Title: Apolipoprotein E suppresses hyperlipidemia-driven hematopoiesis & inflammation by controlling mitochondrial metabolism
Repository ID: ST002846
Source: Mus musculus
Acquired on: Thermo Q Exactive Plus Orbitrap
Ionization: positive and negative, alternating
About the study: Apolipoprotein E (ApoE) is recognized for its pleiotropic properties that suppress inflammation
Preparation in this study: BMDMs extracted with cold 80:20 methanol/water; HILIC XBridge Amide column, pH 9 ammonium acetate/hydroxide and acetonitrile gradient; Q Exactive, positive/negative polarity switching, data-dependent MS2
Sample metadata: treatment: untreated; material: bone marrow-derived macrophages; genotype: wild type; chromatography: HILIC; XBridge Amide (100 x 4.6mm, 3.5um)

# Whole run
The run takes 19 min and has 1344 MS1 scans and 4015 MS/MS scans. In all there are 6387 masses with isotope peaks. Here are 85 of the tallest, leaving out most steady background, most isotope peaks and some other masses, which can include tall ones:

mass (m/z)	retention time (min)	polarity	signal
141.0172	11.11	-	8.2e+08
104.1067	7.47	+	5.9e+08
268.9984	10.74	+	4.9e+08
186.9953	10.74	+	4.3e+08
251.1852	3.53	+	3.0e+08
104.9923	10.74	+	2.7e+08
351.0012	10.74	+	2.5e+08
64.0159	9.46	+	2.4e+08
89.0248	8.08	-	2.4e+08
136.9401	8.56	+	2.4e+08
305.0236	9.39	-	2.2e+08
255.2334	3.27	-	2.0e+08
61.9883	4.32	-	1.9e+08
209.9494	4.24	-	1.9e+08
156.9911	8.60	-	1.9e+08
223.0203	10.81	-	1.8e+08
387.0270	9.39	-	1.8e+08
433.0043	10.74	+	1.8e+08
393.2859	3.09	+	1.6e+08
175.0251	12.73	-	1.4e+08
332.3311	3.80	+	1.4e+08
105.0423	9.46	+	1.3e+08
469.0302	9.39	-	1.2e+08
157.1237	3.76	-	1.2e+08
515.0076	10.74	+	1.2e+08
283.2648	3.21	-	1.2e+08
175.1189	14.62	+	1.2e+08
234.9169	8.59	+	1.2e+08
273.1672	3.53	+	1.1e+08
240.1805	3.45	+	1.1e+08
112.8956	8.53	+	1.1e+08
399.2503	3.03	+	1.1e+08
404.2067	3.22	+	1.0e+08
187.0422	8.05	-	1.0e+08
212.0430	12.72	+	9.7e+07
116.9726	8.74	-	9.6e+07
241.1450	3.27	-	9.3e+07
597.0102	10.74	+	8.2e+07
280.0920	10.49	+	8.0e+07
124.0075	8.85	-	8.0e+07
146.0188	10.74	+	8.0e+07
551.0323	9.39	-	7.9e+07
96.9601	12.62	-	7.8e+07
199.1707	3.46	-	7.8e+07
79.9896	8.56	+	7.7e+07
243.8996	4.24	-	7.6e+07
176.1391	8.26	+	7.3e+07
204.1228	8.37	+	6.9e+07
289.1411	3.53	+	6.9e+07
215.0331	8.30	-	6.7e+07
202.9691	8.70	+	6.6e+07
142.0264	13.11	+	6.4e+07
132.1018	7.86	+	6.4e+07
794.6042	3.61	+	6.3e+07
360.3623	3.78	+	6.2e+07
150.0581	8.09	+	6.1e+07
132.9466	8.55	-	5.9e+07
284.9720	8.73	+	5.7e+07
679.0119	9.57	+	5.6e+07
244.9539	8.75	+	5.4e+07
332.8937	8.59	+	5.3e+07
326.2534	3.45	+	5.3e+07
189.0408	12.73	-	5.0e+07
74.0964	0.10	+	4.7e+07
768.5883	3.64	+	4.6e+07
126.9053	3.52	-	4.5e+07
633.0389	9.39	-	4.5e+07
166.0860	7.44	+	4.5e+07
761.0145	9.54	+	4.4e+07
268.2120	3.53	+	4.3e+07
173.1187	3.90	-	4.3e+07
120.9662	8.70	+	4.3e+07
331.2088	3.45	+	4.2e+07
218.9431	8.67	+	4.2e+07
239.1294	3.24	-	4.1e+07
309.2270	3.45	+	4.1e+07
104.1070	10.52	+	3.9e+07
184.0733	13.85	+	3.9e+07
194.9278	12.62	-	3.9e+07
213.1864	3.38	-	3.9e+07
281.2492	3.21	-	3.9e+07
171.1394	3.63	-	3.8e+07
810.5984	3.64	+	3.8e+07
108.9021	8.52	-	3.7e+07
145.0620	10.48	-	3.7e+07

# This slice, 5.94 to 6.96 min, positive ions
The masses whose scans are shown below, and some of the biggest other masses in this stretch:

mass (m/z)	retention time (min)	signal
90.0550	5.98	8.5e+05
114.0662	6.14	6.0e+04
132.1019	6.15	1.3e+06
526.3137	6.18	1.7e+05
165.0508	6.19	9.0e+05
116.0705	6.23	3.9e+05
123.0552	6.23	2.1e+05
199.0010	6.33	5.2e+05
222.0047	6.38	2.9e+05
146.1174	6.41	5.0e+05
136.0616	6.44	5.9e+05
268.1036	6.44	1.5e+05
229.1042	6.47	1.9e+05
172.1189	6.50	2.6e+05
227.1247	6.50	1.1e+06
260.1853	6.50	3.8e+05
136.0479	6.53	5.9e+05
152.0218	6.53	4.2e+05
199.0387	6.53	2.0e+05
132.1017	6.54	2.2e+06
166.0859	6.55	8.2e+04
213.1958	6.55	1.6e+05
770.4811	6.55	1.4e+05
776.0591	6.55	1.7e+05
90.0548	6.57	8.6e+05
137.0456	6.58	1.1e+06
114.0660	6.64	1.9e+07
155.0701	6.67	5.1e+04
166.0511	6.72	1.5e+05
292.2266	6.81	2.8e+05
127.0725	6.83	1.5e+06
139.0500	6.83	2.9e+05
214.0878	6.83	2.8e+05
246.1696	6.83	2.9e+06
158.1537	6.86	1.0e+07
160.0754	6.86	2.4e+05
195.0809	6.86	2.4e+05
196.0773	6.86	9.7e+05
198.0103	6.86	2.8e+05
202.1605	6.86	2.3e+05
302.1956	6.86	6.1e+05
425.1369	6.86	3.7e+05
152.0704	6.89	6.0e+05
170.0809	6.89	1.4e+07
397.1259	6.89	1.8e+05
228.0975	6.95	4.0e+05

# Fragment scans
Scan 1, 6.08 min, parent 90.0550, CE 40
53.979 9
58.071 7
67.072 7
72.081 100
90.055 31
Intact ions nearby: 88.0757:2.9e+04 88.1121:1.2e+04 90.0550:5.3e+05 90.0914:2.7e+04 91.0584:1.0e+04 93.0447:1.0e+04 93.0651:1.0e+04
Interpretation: Ion formula C3H8NO2+; adduct and structure open. Some main peaks are unassigned, so the spectrum may be mixed.

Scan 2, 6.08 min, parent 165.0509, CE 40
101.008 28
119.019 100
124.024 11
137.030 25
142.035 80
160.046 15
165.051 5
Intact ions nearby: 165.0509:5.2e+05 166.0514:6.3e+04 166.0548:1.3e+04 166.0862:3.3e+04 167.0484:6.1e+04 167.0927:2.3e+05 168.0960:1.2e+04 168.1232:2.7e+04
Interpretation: Probably not a sample metabolite as such: magnesium adduct ion, MgC6H9N2O2+. Estimated probability 0.76.

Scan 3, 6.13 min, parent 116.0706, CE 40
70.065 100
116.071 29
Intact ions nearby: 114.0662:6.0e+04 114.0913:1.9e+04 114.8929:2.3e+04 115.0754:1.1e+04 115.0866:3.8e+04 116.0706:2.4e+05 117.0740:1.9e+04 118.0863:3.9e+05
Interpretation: [M+H]+ of C5H9NO2; probably Proline, O=C(O)C1CCCN1 or a near isomer. Estimated probability 0.84. Class: Carboxylic acids and derivatives.
Ranked candidates for C5H9NO2 [M+H]+: Proline, O=C(O)C1CCCN1, p=0.49; not listed, p=0.51
Assigned peaks: m/z 116.071 precursor; m/z 70.065 C4H8N+

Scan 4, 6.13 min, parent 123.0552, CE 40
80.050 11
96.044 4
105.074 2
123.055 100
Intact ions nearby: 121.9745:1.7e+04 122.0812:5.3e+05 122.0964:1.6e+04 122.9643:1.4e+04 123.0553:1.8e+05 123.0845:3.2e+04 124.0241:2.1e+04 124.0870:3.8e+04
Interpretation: Tentatively Nicotinamide, NC(=O)c1cccnc1 or a related isomer (C6H6N2O, [M+H]+). Estimated probability 0.53. Class: Pyridines and derivatives.
Ranked candidates for C6H6N2O [M+H]+: Nicotinamide, NC(=O)c1cccnc1, p=0.45; Isonicotinamide, NC(=O)c1ccncc1, p=0.03; not listed, p=0.52
Assigned peaks: m/z 123.055 precursor; m/z 96.044 C5H6NO+; m/z 80.050 C5H6N+

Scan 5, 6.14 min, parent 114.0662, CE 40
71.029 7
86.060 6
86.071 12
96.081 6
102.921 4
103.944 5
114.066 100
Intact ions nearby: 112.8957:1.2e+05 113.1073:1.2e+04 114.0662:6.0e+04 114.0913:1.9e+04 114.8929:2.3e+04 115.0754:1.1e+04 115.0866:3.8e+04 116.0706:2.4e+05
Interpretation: C4H8N3O+; most likely C4H7N3O as [M+H]+. No structure assigned.

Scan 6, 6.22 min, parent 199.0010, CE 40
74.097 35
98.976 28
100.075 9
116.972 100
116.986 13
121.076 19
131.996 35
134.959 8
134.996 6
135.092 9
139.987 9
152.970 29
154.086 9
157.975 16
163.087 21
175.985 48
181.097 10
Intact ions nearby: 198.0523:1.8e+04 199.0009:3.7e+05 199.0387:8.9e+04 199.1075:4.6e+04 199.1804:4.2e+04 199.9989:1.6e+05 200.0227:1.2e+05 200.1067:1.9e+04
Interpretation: Likely inorganic or metal-containing ion. Estimated probability 0.80.

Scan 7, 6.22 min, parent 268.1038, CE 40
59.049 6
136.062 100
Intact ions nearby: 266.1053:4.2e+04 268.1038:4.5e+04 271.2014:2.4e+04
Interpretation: C10H14N5O4+; most likely C10H13N5O4 as [M+H]+. No structure assigned. Estimated probability 0.74.
Ranked candidates for C10H13N5O4 [M+H]+: Adenosine, Nc1ncnc2c1ncn2C1OC(CO)C(O)C1O, p=0.21; 2-(hydroxymethyl)-5-(2-imino-1H-purin-9-yl)oxolane-3,4-diol, N=c1nc2c(c[nH]1)ncn2C1OC(CO)C(O)C1O, p=0.06; not listed, p=0.73
Assigned peaks: m/z 136.062 C5H6N5+; m/z 59.049 C3H7O+

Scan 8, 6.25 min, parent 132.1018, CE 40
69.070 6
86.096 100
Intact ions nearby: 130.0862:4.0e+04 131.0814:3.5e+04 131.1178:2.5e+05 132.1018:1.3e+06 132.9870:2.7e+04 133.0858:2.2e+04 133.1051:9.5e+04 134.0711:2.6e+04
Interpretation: Tentatively Isoleucine, CCC(C)C(N)C(=O)O or a related isomer (C6H13NO2, [M+H]+). Estimated probability 0.53. Class: Carboxylic acids and derivatives.
Ranked candidates for C6H13NO2 [M+H]+: Isoleucine, CCC(C)C(N)C(=O)O, p=0.32; Leucine, CC(C)CC(N)C(=O)O, p=0.09; Norleucine, CCCCC(N)C(=O)O, p=0.03; not listed, p=0.56
Assigned peaks: m/z 86.096 C5H12N+; m/z 69.070 C5H9+

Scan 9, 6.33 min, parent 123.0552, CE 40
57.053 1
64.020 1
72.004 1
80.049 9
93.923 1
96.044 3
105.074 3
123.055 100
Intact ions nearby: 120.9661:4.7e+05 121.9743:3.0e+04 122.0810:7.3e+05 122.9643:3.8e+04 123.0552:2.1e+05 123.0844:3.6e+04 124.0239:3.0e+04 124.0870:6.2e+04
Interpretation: C6H7N2O+; most likely C6H6N2O as [M+H]+. No structure assigned. This scan alone may not settle the call. Estimated probability 0.90.
Assigned peaks: m/z 123.055 precursor; m/z 96.044 C5H6NO+; m/z 80.049 C5H6N+

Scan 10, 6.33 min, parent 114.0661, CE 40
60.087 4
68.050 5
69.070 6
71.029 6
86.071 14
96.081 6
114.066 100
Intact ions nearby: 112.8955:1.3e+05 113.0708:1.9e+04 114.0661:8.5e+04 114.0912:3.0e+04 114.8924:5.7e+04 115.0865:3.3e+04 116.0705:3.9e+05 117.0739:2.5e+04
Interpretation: C4H8N3O+; most likely C4H7N3O as [M+H]+. No structure assigned.

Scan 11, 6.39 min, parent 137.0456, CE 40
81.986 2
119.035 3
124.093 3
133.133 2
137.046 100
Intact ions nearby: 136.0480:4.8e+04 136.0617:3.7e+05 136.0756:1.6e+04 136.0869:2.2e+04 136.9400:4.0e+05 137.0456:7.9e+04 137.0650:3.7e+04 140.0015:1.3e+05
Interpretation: C5H5N4O+; most likely C5H4N4O as [M+H]+. No structure assigned. The spectrum may be mixed.

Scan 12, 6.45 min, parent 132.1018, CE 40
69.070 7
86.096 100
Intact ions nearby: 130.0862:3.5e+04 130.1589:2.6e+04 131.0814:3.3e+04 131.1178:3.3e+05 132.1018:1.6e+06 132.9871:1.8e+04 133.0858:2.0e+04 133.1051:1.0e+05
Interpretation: Tentatively Isoleucine, CCC(C)C(N)C(=O)O or a related isomer (C6H13NO2, [M+H]+). Estimated probability 0.53. Class: Carboxylic acids and derivatives.
Ranked candidates for C6H13NO2 [M+H]+: Isoleucine, CCC(C)C(N)C(=O)O, p=0.32; Leucine, CC(C)CC(N)C(=O)O, p=0.09; Norleucine, CCCCC(N)C(=O)O, p=0.03; not listed, p=0.56
Assigned peaks: m/z 86.096 C5H12N+; m/z 69.070 C5H9+

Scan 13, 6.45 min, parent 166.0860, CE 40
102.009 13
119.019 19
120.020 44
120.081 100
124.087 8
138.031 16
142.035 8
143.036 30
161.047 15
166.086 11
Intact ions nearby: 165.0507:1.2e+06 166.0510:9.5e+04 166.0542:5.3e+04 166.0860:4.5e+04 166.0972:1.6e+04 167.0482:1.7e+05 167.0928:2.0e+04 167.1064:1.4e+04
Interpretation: Tentatively Phenylalanine, NC(Cc1ccccc1)C(=O)O or a related isomer (C9H11NO2, [M+H]+). The spectrum may be mixed.

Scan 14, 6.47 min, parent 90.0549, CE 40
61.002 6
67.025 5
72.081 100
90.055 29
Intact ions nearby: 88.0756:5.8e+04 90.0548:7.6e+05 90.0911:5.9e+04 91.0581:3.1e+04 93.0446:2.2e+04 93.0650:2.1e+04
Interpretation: Ion formula C3H8NO2+; adduct and structure open. This scan alone may not settle the call. Some main peaks are unassigned, so the spectrum may be mixed.

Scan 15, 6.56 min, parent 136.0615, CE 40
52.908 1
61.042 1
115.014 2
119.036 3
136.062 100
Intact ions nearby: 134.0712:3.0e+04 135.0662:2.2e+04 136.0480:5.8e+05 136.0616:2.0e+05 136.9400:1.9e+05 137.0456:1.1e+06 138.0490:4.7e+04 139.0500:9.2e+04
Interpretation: Ion formula C5H6N5+; adduct and structure open. The spectrum may be mixed.

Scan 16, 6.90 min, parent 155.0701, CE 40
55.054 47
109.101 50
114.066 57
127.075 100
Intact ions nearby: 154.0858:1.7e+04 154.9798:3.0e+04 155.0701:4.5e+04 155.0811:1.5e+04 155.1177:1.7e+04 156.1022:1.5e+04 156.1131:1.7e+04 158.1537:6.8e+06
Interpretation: Best ion formula, uncertain: C8H11O3+. Estimated probability 0.83. The spectrum may be mixed.
Ranked candidates for C8H10O3 [M+H]+: 4-acetyl-5-oxohex-3-enal, CC(=O)C(=CCC=O)C(C)=O, p=0.14; 3-hydroxy-4-(2-methylpropyl)cyclobut-3-ene-1,2-dione, CC(C)Cc1c(O)c(=O)c1=O, p=0.05; (2,4,5-trimethylfuran-3-yl) formate, Cc1oc(C)c(OC=O)c1C, p=0.04; not listed, p=0.77
Assigned peaks: m/z 127.075 C7H11O2+; m/z 55.054 C4H7+

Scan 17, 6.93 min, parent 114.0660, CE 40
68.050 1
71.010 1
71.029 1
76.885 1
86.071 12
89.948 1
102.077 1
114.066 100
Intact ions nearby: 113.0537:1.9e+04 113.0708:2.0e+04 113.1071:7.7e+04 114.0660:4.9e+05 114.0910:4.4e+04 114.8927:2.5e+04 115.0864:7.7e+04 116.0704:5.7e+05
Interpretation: C4H8N3O+; most likely C4H7N3O as [M+H]+. No structure assigned. This scan alone may not settle the call. Estimated probability 0.82.
Assigned peaks: m/z 114.066 precursor; m/z 86.071 C3H8N3+

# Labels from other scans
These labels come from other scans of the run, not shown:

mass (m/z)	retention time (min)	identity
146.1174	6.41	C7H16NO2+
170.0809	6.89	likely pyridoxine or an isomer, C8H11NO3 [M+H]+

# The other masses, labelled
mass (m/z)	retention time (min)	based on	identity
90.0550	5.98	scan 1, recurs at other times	probably C3H8NO2+ (the spectrum may be mixed) (perhaps background, or a peak's tail)
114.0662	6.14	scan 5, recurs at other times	probably C4H7N3O [M+H]+ (perhaps background, or a peak's tail)
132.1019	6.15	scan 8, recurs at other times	tentatively Isoleucine or an isomer, C6H13NO2 [M+H]+ (perhaps background, or a peak's tail)
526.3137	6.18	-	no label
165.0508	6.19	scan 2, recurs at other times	probably a magnesium adduct ion (perhaps background, or a peak's tail)
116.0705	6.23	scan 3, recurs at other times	likely Proline or an isomer, C5H9NO2 [M+H]+ (perhaps background, or a peak's tail)
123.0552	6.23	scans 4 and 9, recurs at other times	tentatively Nicotinamide or an isomer, C6H6N2O [M+H]+ (perhaps background, or a peak's tail)
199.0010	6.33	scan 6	probably an inorganic or metal-containing ion
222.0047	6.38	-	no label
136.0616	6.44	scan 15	probably C5H6N5+ (the spectrum may be mixed)
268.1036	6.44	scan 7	probably C10H13N5O4 [M+H]+
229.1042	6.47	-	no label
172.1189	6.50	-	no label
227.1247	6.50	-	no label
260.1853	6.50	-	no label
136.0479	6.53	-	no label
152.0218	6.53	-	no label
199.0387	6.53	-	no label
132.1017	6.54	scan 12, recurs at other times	tentatively Isoleucine or an isomer, C6H13NO2 [M+H]+ (perhaps background, or a peak's tail)
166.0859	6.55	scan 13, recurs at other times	tentatively Phenylalanine or an isomer, C9H11NO2 [M+H]+ (the spectrum may be mixed) (perhaps background, or a peak's tail)
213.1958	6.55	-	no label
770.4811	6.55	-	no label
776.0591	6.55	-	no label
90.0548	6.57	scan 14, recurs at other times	probably C3H8NO2+ (the spectrum may be mixed) (perhaps background, or a peak's tail)
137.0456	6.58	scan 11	probably C5H4N4O [M+H]+ (the spectrum may be mixed)
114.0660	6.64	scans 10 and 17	probably C4H7N3O [M+H]+
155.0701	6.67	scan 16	tentatively C8H11O3+ (the spectrum may be mixed)
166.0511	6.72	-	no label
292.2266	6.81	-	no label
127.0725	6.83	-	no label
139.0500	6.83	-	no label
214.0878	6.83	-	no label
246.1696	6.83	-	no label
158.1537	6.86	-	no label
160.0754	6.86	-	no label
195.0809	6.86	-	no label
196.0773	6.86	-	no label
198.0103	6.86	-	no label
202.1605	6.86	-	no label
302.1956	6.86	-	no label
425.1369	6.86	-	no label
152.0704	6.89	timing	probably [M+H-H2O]+ of the molecule that gives 170.0809 (likely pyridoxine or an isomer)
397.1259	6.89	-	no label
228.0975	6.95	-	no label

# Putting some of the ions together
- At 6.89 min, 2 masses probably come from one molecule, likely pyridoxine or an isomer (C8H11NO3): 170.0809 [M+H]+ and 152.0704 [M+H-H2O]+.